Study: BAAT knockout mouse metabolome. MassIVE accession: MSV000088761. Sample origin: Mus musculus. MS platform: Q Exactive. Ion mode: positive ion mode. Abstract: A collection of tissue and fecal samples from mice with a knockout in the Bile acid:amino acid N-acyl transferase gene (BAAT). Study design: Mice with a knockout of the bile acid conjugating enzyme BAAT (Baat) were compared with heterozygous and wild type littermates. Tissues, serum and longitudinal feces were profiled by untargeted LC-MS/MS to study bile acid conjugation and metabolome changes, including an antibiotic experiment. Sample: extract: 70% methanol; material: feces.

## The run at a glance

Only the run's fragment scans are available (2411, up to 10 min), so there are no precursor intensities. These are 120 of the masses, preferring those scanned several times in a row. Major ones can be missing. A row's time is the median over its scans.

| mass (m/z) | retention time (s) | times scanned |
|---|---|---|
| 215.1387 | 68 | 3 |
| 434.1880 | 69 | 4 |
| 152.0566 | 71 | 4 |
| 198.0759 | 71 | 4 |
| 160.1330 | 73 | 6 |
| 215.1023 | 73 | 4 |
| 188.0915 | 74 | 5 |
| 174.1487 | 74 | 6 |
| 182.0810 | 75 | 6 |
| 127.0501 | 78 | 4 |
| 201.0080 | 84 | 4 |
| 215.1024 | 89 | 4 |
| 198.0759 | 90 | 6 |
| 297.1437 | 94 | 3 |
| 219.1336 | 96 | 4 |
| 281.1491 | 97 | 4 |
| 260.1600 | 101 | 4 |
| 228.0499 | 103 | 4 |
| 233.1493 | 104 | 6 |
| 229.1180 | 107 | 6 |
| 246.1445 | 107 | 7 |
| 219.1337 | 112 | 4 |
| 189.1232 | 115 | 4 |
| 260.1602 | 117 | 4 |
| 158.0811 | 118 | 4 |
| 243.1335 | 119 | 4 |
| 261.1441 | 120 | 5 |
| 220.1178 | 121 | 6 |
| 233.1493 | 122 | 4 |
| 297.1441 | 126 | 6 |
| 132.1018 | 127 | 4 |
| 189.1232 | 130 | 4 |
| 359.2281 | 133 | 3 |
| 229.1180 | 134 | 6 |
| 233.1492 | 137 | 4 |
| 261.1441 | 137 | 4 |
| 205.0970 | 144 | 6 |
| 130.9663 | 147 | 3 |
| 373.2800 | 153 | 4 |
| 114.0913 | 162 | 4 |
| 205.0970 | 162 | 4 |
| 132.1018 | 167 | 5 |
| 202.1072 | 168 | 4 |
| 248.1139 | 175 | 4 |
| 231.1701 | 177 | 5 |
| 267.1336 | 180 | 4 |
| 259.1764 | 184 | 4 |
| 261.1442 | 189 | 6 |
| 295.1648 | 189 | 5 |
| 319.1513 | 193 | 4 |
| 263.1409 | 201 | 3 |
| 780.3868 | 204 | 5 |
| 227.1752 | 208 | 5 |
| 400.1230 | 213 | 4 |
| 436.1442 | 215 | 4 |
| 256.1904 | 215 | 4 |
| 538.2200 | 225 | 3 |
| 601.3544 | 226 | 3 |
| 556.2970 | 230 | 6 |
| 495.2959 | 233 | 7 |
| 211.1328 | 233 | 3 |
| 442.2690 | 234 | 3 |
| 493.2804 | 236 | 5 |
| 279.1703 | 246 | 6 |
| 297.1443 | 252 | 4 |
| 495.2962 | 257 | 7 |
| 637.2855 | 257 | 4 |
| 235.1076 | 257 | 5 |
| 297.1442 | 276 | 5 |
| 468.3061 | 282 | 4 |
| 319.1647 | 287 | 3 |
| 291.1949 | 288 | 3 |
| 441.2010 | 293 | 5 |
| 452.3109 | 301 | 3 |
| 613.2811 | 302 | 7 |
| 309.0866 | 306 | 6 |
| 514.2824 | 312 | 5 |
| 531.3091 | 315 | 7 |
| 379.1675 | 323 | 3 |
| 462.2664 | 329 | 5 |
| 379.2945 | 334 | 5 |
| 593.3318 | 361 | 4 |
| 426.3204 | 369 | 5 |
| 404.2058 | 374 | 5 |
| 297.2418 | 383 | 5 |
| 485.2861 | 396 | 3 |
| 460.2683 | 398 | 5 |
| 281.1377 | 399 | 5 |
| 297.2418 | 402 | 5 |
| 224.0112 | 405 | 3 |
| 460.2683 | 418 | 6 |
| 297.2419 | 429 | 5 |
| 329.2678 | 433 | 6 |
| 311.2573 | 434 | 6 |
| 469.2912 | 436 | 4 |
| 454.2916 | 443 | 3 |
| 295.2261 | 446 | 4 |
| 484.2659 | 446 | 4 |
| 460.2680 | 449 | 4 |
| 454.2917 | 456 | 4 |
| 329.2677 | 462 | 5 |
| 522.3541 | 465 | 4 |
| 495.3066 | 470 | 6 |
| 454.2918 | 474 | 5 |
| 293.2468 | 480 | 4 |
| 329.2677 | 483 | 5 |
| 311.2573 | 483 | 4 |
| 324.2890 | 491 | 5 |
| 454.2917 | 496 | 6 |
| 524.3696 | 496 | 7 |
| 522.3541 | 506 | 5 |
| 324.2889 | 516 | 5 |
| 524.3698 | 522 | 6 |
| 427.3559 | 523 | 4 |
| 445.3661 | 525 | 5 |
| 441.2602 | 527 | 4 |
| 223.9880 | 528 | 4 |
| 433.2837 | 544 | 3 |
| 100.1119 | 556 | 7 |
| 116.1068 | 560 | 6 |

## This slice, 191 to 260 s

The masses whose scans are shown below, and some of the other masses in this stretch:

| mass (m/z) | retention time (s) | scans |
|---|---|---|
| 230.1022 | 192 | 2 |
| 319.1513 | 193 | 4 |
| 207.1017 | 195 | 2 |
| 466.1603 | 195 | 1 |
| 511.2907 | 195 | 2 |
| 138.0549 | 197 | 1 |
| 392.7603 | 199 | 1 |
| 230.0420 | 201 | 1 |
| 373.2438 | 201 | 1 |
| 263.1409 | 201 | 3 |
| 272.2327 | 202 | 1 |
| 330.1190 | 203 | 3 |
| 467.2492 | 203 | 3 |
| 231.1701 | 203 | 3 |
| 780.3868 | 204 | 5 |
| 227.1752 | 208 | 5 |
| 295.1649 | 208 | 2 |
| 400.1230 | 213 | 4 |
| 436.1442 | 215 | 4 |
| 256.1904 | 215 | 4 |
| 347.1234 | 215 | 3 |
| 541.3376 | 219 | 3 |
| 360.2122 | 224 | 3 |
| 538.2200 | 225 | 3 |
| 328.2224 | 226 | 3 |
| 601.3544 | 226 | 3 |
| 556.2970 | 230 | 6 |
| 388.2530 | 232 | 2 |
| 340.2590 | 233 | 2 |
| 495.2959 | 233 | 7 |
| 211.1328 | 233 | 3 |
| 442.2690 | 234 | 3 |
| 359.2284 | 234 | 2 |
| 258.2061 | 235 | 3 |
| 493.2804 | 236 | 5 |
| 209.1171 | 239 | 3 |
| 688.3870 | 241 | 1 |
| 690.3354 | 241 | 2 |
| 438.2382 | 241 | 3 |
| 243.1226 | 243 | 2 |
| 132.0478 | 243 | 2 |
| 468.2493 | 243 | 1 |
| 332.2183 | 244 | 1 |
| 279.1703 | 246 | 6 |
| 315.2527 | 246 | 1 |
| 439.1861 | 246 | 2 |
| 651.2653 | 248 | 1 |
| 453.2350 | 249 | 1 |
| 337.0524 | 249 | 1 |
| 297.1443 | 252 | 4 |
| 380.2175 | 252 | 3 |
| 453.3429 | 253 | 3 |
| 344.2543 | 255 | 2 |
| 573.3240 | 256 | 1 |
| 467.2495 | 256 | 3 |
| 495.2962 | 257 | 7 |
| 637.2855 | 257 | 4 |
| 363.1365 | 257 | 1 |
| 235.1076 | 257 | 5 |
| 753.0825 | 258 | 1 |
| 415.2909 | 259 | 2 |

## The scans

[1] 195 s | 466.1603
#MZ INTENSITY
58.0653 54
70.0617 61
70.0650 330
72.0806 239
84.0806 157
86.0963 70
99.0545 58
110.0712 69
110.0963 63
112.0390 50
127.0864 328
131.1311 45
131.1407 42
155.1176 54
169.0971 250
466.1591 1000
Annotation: Ranked ion formulas (unconfirmed): C24H24N3O7+, score 0.61; C25H28N3O2S2+, score 0.20. The first would be C24H23N3O7 as [M+H]+. Assuming C24H24N3O7+: assigned product ions: 169.0971 C8H13N2O2+, 155.1176 C8H15N2O+, 127.0864 C6H11N2O+, 112.0390 C5H6NO2+, 110.0963 C7H12N+, 110.0712 C5H8N3+, 99.0545 C4H7N2O+, 86.0963 C5H12N+, 84.0806 C5H10N+, 72.0806 C4H10N+, 70.0650 C4H8N+, 58.0653 C3H8N+. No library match.

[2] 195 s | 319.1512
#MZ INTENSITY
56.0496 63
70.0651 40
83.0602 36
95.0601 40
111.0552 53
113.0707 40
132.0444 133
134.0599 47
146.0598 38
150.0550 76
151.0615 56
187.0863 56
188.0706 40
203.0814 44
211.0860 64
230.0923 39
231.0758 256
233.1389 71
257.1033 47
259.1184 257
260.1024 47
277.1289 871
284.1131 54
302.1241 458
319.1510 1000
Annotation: Ion formula probably C14H19N6O3+. A better scan would help confirm this.
Fragment ions: 319.1510 = C14H19N6O3+ precursor; 302.1241 = C14H16N5O3+ loss of NH3; 284.1131 = C14H14N5O2+ loss of H2O + NH3; 277.1289 = C13H17N4O3+ loss of CH2N2; 260.1024 = C13H14N3O3+ loss of CH5N3; 259.1184 = C13H15N4O2+ loss of CH4N2O; 257.1033 = C13H13N4O2+ loss of CH6N2O; 233.1389 = C12H17N4O+ loss of C2H2N2O2; 231.0758 = C12H11N2O3+ loss of C2H8N4; 230.0923 = C12H12N3O2+ loss of C2H7N3O; 203.0814 = C11H11N2O2+ loss of C3H8N4O; 188.0706 = C11H10NO2+ loss of C3H9N5O; 187.0863 = C11H11N2O+ loss of C3H8N4O2; 151.0615 = C6H7N4O+ loss of C8H12N2O2; 150.0550 = C8H8NO2+ loss of C6H11N5O; 146.0598 = C9H8NO+ loss of C5H11N5O2; 134.0599 = C8H8NO+ loss of C6H11N5O2; 132.0444 = C8H6NO+ loss of C6H13N5O2; 113.0707 = C5H9N2O+; 111.0552 = C5H7N2O+; 95.0601 = C5H7N2+; 83.0602 = C4H7N2+; 70.0651 = C4H8N+; 56.0496 = C3H6N+

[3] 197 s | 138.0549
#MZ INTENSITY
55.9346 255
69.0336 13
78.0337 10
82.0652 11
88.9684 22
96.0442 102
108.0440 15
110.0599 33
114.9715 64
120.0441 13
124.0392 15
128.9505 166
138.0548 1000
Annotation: The ion is C7H8NO2+.

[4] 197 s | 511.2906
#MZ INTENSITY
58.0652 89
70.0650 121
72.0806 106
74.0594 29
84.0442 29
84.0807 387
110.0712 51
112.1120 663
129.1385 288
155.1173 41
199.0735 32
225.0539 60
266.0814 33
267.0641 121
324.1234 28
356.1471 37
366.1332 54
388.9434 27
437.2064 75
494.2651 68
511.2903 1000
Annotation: Ion formula probably C28H39N4O5+. This ion alone may not settle the call.
Fragment ions: 511.2903 = C28H39N4O5+ precursor; 494.2651 = C28H36N3O5+ loss of NH3; 437.2064 = C25H29N2O5+ loss of C3H10N2; 366.1332 = C21H20NO5+ loss of C7H19N3; 324.1234 = C19H18NO4+ loss of C9H21N3O; 267.0641 = C16H11O4+; 266.0814 = C16H12NO3+; 225.0539 = C14H9O3+; 155.1173 = C8H15N2O+; 129.1385 = C7H17N2+; 112.1120 = C7H14N+; 110.0712 = C5H8N3+; 84.0807 = C5H10N+; 84.0442 = C4H6NO+; 74.0594 = C3H8NO+; 72.0806 = C4H10N+; 70.0650 = C4H8N+; 58.0652 = C3H8N+

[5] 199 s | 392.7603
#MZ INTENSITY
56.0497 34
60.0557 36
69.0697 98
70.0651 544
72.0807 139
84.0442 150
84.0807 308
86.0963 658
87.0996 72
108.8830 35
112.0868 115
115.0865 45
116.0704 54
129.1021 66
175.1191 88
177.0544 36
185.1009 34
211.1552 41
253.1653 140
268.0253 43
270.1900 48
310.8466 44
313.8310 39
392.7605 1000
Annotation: By mass alone: 129.1021 C6H13N2O+, 116.0704 C5H10NO2+, 115.0865 C5H11N2O+, 112.0868 C5H10N3+, 86.0963 C5H12N+, 84.0807 C5H10N+, 84.0442 C4H6NO+, 72.0807 C4H10N+, 70.0651 C4H8N+, 69.0697 C5H9+, 56.0497 C3H6N+. No formula scored well. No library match.

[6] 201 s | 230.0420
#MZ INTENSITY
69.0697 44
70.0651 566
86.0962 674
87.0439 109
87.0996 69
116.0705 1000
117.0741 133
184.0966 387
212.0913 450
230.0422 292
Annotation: The ion is C10H9NNaO4+. This ion alone may not settle the call. Some main peaks are unassigned, so the spectrum may be mixed.

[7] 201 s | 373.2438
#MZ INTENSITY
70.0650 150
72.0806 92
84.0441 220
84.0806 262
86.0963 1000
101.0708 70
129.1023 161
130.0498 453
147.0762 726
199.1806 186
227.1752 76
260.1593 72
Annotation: [M+H]+ of C17H32N4O5; a weak lead is Ile-Ile-Gln, CCC(C)C(N)C(=O)NC(C(=O)NC(CCC(N)=O)C(=O)O)C(C)CC or something close to it.
Fragment ions: 260.1593 = C11H22N3O4+ loss of C6H11NO; 227.1752 = C12H23N2O2+ loss of C5H10N2O3; 199.1806 = C11H23N2O+ loss of C6H10N2O4; 147.0762 = C5H11N2O3+; 130.0498 = C5H8NO3+; 129.1023 = C6H13N2O+; 101.0708 = C4H9N2O+; 86.0963 = C5H12N+; 84.0806 = C5H10N+; 84.0441 = C4H6NO+; 72.0806 = C4H10N+; 70.0650 = C4H8N+
Chance of each structure for C17H32N4O5 [M+H]+: 12% Ile-Ile-Gln, CCC(C)C(N)C(=O)NC(C(=O)NC(CCC(N)=O)C(=O)O)C(C)CC; 4% Ile-Leu-Gln, CCC(C)C(N)C(=O)NC(CC(C)C)C(=O)NC(CCC(N)=O)C(=O)O; 3% Leu-Leu-Gln, CC(C)CC(N)C(=O)NC(CC(C)C)C(=O)NC(CCC(N)=O)C(=O)O; 81% other

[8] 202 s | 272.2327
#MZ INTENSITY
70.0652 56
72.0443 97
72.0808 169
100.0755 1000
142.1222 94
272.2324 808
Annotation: Ion C14H30N3O2+, likely [M+H]+ of C14H29N3O2; structure open.
Fragment ions: 272.2324 = C14H30N3O2+ precursor; 142.1222 = C8H16NO+ loss of C6H14N2O; 100.0755 = C5H10NO+ loss of C9H20N2O; 72.0808 = C4H10N+; 72.0443 = C3H6NO+; 70.0652 = C4H8N+
Chance of each structure for C14H29N3O2 [M+H]+: 16% CCCCC(=O)NCCCCNCCCNC(C)=O (in silico); 5% CCCCC(=O)NCCCNCCCCNC(C)=O (in silico); 79% other

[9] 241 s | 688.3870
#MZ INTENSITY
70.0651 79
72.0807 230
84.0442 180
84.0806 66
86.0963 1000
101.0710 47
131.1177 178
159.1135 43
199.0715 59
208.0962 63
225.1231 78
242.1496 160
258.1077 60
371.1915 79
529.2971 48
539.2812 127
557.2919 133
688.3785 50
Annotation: Ion C30H54N7O11+, likely [M+H]+ of C30H53N7O11; structure open.
Fragment ions: 688.3785 = C30H54N7O11+ precursor; 557.2919 = C24H41N6O9+ loss of C6H13NO2; 539.2812 = C24H39N6O8+ loss of C6H15NO3; 529.2971 = C23H41N6O8+ loss of C7H13NO3; 258.1077 = C10H16N3O5+; 242.1496 = C11H20N3O3+; 225.1231 = C11H17N2O3+; 208.0962 = C11H14NO3+; 159.1135 = C7H15N2O2+; 131.1177 = C6H15N2O+; 101.0710 = C4H9N2O+; 86.0963 = C5H12N+; 84.0806 = C5H10N+; 84.0442 = C4H6NO+; 72.0807 = C4H10N+; 70.0651 = C4H8N+

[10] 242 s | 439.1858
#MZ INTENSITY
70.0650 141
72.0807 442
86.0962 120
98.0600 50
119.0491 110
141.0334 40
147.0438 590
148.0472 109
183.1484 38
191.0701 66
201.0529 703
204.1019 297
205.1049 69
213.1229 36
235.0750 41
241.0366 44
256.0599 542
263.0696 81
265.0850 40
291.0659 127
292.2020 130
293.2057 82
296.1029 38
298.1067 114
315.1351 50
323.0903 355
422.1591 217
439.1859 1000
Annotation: Ion C24H27N2O6+, likely [M+H]+ of C24H26N2O6; structure open. A better scan would help confirm this.
Fragment ions: 439.1859 = C24H27N2O6+ precursor; 422.1591 = C24H24NO6+ loss of NH3; 323.0903 = C19H15O5+ loss of C5H12N2O; 298.1067 = C17H16NO4+ loss of C7H11NO2; 265.0850 = C17H13O3+ loss of C7H14N2O3; 263.0696 = C17H11O3+ loss of C7H16N2O3; 256.0599 = C14H10NO4+ loss of C10H17NO2; 235.0750 = C16H11O2+; 213.1229 = C10H17N2O3+; 204.1019 = C12H14NO2+; 191.0701 = C11H11O3+; 183.1484 = C10H19N2O+; 147.0438 = C9H7O2+; 119.0491 = C8H7O+; 98.0600 = C5H8NO+; 86.0962 = C5H12N+; 72.0807 = C4H10N+; 70.0650 = C4H8N+

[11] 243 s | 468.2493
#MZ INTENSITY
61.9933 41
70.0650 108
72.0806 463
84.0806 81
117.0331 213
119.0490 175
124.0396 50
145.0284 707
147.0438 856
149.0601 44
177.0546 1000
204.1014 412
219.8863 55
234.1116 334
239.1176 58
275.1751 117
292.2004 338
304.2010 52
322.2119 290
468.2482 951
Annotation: Ion C26H34N3O5+, likely [M+H]+ of C26H33N3O5; structure open. Likely class: Cinnamic acids and derivatives.
Fragment ions: 468.2482 = C26H34N3O5+ precursor; 322.2119 = C17H28N3O3+ loss of C9H6O2; 304.2010 = C17H26N3O2+ loss of C9H8O3; 292.2004 = C16H26N3O2+ loss of C10H8O3; 275.1751 = C16H23N2O2+ loss of C10H11NO3; 239.1176 = C15H15N2O+; 234.1116 = C13H16NO3+; 204.1014 = C12H14NO2+; 177.0546 = C10H9O3+; 149.0601 = C9H9O2+; 147.0438 = C9H7O2+; 145.0284 = C9H5O2+; 124.0396 = C6H6NO2+; 119.0490 = C8H7O+; 117.0331 = C8H5O+; 84.0806 = C5H10N+; 72.0806 = C4H10N+; 70.0650 = C4H8N+
Chance of each structure for C26H33N3O5 [M+H]+: 18% COc1cc(C=CC(=O)N(CCCCN)CCCNC(=O)C=Cc2ccc(O)cc2)ccc1O; 10% COc1cc(C=CC(=O)NCCCN(CCCCN)C(=O)C=Cc2ccc(O)cc2)ccc1O; 4% COc1cc(C=CC(=O)NCCCCNCCCNC(=O)C=Cc2ccc(O)cc2)ccc1O; 4% COc1cc(C=CC(=O)NCCCNCCCCNC(=O)C=Cc2ccc(O)cc2)ccc1O; 64% other

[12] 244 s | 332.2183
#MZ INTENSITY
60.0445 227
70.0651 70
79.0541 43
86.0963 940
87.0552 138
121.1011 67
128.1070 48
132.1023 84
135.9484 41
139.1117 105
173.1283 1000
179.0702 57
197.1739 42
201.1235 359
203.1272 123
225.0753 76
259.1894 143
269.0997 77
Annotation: Ion C15H30N3O5+, likely [M+H]+ of C15H29N3O5; structure open. Likely class: Carboxylic acids and derivatives.
Fragment ions: 259.1894 = C14H27O4+ loss of CH3N3O; 203.1272 = C10H19O4+ loss of C5H11N3O; 201.1235 = C9H17N2O3+ loss of C6H13NO2; 179.0702 = C10H11O3+; 173.1283 = C8H17N2O2+ loss of C7H13NO3; 139.1117 = C9H15O+ loss of C6H15N3O4; 132.1023 = C6H14NO2+; 128.1070 = C7H14NO+; 121.1011 = C9H13+; 87.0552 = C3H7N2O+; 86.0963 = C5H12N+; 79.0541 = C6H7+; 70.0651 = C4H8N+; 60.0445 = C2H6NO+
Chance of each structure for C15H29N3O5 [M+H]+: 16% Ser-Ile-Ile, CCC(C)C(NC(=O)C(NC(=O)C(N)CO)C(C)CC)C(=O)O; 10% Ser-Ile-Leu, CCC(C)C(NC(=O)C(N)CO)C(=O)NC(CC(C)C)C(=O)O; 4% Ser-Leu-Leu, CC(C)CC(NC(=O)C(CC(C)C)NC(=O)C(N)CO)C(=O)O; 4% Ser-Leu-Ile, CCC(C)C(NC(=O)C(CC(C)C)NC(=O)C(N)CO)C(=O)O; 66% other

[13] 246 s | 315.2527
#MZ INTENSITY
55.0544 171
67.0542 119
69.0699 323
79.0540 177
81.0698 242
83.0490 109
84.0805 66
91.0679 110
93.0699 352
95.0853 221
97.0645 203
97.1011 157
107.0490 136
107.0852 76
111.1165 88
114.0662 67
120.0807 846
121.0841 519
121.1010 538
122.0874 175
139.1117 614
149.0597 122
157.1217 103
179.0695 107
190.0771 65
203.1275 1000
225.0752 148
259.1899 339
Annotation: Neutral losses: C4H8 to 259.1899. By mass alone: 157.1217 C9H17O2+, 139.1117 C9H15O+, 120.0807 C8H10N+, 114.0662 C4H8N3O+, 111.1165 C8H15+, 107.0852 C8H11+, 107.0490 C7H7O+, 97.1011 C7H13+, 97.0645 C6H9O+, 95.0853 C7H11+, 93.0699 C7H9+, 84.0805 C5H10N+, 83.0490 C5H7O+, 81.0698 C6H9+, 79.0540 C6H7+, 69.0699 C5H9+, 67.0542 C5H7+, 55.0544 C4H7+. No formula scored well. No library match.

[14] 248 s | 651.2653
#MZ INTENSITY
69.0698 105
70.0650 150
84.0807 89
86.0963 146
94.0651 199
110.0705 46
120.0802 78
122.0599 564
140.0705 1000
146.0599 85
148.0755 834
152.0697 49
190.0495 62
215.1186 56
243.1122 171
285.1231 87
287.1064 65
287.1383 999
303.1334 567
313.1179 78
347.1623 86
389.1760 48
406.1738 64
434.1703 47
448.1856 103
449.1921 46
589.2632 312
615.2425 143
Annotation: Ion C33H39N4O10+, likely [M+H]+ of C33H38N4O10; structure open.
Fragment ions: 615.2425 = C33H35N4O8+ loss of 2 H2O; 589.2632 = C32H37N4O7+ loss of CH2O3; 449.1921 = C22H29N2O8+; 448.1856 = C25H26N3O5+; 434.1703 = C24H24N3O5+; 406.1738 = C23H24N3O4+; 313.1179 = C17H17N2O4+; 303.1334 = C16H19N2O4+; 287.1383 = C16H19N2O3+; 287.1064 = C20H15O2+; 285.1231 = C16H17N2O3+; 243.1122 = C14H15N2O2+; 190.0495 = C10H8NO3+; 152.0697 = C8H10NO2+; 148.0755 = C9H10NO+; 146.0599 = C9H8NO+; 140.0705 = C7H10NO2+; 122.0599 = C7H8NO+; 120.0802 = C8H10N+; 110.0705 = C5H8N3+; 94.0651 = C6H8N+; 86.0963 = C5H12N+; 84.0807 = C5H10N+; 70.0650 = C4H8N+; 69.0698 = C5H9+

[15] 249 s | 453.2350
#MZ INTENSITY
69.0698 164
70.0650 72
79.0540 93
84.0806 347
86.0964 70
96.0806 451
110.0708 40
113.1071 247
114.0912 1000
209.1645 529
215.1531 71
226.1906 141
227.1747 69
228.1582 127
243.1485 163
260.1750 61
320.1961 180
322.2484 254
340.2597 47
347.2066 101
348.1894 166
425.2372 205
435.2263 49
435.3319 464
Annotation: Ion formula probably C19H38N2O8P+. This ion alone may not settle the call.
Fragment ions: 435.2263 = C19H36N2O7P+ loss of H2O; 243.1485 = C15H19N2O+; 228.1582 = C12H22NO3+; 227.1747 = C12H23N2O2+; 215.1531 = C14H19N2+; 209.1645 = C12H21N2O+; 114.0912 = C6H12NO+; 113.1071 = C6H13N2+; 96.0806 = C6H10N+; 86.0964 = C5H12N+; 84.0806 = C5H10N+; 79.0540 = C6H7+; 70.0650 = C4H8N+; 69.0698 = C5H9+

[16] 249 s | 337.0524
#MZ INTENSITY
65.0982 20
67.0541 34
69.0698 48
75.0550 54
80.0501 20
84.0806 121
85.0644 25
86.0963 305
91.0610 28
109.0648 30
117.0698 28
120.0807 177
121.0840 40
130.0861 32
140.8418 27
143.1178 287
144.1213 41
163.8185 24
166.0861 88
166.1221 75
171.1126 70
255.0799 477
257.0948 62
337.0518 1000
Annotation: Neutral losses: SO3 to 257.0948. By mass alone: 130.0861 C6H12NO2+, 120.0807 C8H10N+, 117.0698 C9H9+, 109.0648 C7H9O+, 86.0963 C5H12N+, 85.0644 C5H9O+, 84.0806 C5H10N+, 75.0550 C2H7N2O+, 69.0698 C5H9+, 67.0541 C5H7+. No formula scored well. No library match.

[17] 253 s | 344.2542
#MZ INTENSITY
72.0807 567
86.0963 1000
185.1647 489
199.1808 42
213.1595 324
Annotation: Ion C17H34N3O4+, likely [M+H]+ of C17H33N3O4; structure open. Likely class: Polypeptides.
Fragment ions: 213.1595 = C11H21N2O2+ loss of C6H13NO2; 199.1808 = C11H23N2O+ loss of C6H11NO3; 185.1647 = C10H21N2O+ loss of C7H13NO3; 86.0963 = C5H12N+; 72.0807 = C4H10N+
Chance of each structure for C17H33N3O4 [M+H]+: 6% Val-Ile-Ile, CCC(C)C(NC(=O)C(NC(=O)C(N)C(C)C)C(C)CC)C(=O)O; 4% Val-Ile-Leu, CCC(C)C(NC(=O)C(N)C(C)C)C(=O)NC(CC(C)C)C(=O)O; 3% Val-Leu-Ile, CCC(C)C(NC(=O)C(CC(C)C)NC(=O)C(N)C(C)C)C(=O)O; 87% other

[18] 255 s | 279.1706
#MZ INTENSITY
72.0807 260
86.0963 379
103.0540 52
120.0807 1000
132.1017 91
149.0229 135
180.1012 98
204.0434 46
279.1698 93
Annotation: Ion C15H23N2O3+, likely [M+H]+ of C15H22N2O3; structure open. Likely class: Carboxylic acids and derivatives.
Fragment ions: 279.1698 = C15H23N2O3+ precursor; 180.1012 = C10H14NO2+ loss of C5H9NO; 149.0229 = C8H5O3+ loss of C7H18N2; 132.1017 = C6H14NO2+ loss of C9H9NO; 120.0807 = C8H10N+ loss of C7H13NO3; 103.0540 = C8H7+ loss of C7H16N2O3; 86.0963 = C5H12N+ loss of C10H11NO3; 72.0807 = C4H10N+

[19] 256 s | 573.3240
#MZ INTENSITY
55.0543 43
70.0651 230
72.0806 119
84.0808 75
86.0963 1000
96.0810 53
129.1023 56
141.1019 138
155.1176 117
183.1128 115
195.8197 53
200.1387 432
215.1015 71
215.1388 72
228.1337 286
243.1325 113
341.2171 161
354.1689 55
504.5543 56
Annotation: Ion formula probably C25H45N6O9+.
Fragment ions: 243.1325 = C9H17N5O3+•; 228.1337 = C10H18N3O3+; 215.1388 = C10H19N2O3+; 215.1015 = C9H15N2O4+; 200.1387 = C9H18N3O2+; 183.1128 = C9H15N2O2+; 155.1176 = C8H15N2O+; 141.1019 = C7H13N2O+; 129.1023 = C6H13N2O+; 96.0810 = C6H10N+; 86.0963 = C5H12N+; 84.0808 = C5H10N+; 72.0806 = C4H10N+; 70.0651 = C4H8N+; 55.0543 = C4H7+

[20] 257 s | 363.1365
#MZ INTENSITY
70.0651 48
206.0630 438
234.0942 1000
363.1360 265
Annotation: Ion formula probably C18H23N2O4S+.
Fragment ions: 363.1360 = C18H23N2O4S+ precursor; 234.0942 = C13H16NOS+ loss of C5H7NO3; 206.0630 = C11H12NOS+ loss of C7H11NO3; 70.0651 = C4H8N+

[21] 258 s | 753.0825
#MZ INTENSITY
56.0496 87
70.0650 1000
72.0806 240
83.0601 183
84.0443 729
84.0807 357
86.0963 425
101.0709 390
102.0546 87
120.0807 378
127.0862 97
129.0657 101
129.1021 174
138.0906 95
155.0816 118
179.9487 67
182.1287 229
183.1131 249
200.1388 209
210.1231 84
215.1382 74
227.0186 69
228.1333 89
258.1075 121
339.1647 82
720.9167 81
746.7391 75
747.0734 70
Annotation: By mass alone: 155.0816 C7H11N2O2+, 129.1021 C6H13N2O+, 129.0657 C5H9N2O2+, 127.0862 C6H11N2O+, 120.0807 C8H10N+, 102.0546 C4H8NO2+, 101.0709 C4H9N2O+, 86.0963 C5H12N+, 84.0807 C5H10N+, 84.0443 C4H6NO+, 83.0601 C4H7N2+, 72.0806 C4H10N+, 70.0650 C4H8N+, 56.0496 C3H6N+. No formula scored well. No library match.

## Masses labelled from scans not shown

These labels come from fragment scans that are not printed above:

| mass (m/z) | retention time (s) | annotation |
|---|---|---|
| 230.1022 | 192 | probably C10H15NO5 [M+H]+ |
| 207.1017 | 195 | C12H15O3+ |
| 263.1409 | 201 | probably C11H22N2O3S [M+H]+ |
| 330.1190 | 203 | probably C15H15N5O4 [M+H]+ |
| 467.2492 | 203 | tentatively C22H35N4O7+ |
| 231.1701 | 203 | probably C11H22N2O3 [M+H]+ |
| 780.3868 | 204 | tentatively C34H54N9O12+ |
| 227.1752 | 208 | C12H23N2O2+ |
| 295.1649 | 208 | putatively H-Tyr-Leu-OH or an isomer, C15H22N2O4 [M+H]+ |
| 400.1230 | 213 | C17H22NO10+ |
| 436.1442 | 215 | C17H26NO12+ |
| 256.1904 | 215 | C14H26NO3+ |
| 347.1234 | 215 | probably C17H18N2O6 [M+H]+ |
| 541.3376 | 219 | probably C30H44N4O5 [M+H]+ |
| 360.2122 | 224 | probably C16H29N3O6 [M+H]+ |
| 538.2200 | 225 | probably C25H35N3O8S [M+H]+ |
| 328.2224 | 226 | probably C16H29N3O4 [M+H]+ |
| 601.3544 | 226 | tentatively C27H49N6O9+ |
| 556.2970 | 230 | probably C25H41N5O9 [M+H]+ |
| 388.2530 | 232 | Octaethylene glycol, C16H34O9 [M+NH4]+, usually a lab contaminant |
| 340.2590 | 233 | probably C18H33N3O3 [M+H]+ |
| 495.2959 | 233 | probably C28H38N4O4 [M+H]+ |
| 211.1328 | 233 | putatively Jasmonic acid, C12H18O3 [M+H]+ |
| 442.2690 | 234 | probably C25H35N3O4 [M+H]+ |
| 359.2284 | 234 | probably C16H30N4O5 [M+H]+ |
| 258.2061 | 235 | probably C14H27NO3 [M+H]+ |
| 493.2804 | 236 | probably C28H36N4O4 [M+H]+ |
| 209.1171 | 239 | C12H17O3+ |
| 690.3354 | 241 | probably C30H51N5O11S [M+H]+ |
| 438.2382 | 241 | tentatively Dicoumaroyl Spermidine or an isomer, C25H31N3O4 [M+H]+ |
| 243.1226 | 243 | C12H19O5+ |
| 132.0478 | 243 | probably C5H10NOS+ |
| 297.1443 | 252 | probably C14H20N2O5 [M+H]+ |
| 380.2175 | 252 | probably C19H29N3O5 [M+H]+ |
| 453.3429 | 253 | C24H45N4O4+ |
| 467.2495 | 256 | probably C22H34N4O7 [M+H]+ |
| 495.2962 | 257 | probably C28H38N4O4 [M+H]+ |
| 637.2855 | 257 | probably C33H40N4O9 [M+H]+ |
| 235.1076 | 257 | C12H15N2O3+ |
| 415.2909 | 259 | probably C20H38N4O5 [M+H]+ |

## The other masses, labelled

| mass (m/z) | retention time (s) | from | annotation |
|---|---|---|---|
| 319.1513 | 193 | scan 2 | tentatively C14H19N6O3+ |
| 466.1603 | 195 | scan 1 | unlabelled |
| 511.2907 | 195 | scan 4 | tentatively C28H39N4O5+ |
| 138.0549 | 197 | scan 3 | probably C7H8NO2+ |
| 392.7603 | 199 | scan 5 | unlabelled |
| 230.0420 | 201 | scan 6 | probably C10H9NNaO4+ (the spectrum may be mixed) |
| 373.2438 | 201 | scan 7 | tentatively Ile-Ile-Gln or an isomer, C17H32N4O5 [M+H]+ |
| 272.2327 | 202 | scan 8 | probably C14H29N3O2 [M+H]+ |
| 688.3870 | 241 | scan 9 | probably C30H53N7O11 [M+H]+ |
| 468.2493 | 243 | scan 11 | probably C26H33N3O5 [M+H]+ |
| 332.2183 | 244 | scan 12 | probably C15H29N3O5 [M+H]+ |
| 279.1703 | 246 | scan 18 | probably C15H22N2O3 [M+H]+ |
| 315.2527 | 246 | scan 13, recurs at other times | unlabelled (perhaps background, or a peak's tail) |
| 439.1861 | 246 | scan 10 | probably C24H26N2O6 [M+H]+ |
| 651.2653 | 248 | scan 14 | probably C33H38N4O10 [M+H]+ |
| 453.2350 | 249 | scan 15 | tentatively C19H38N2O8P+ |
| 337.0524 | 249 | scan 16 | unlabelled |
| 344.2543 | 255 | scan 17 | probably C17H33N3O4 [M+H]+ |
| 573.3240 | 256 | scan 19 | tentatively C25H45N6O9+ |
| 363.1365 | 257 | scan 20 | tentatively C18H23N2O4S+ |
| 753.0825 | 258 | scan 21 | unlabelled |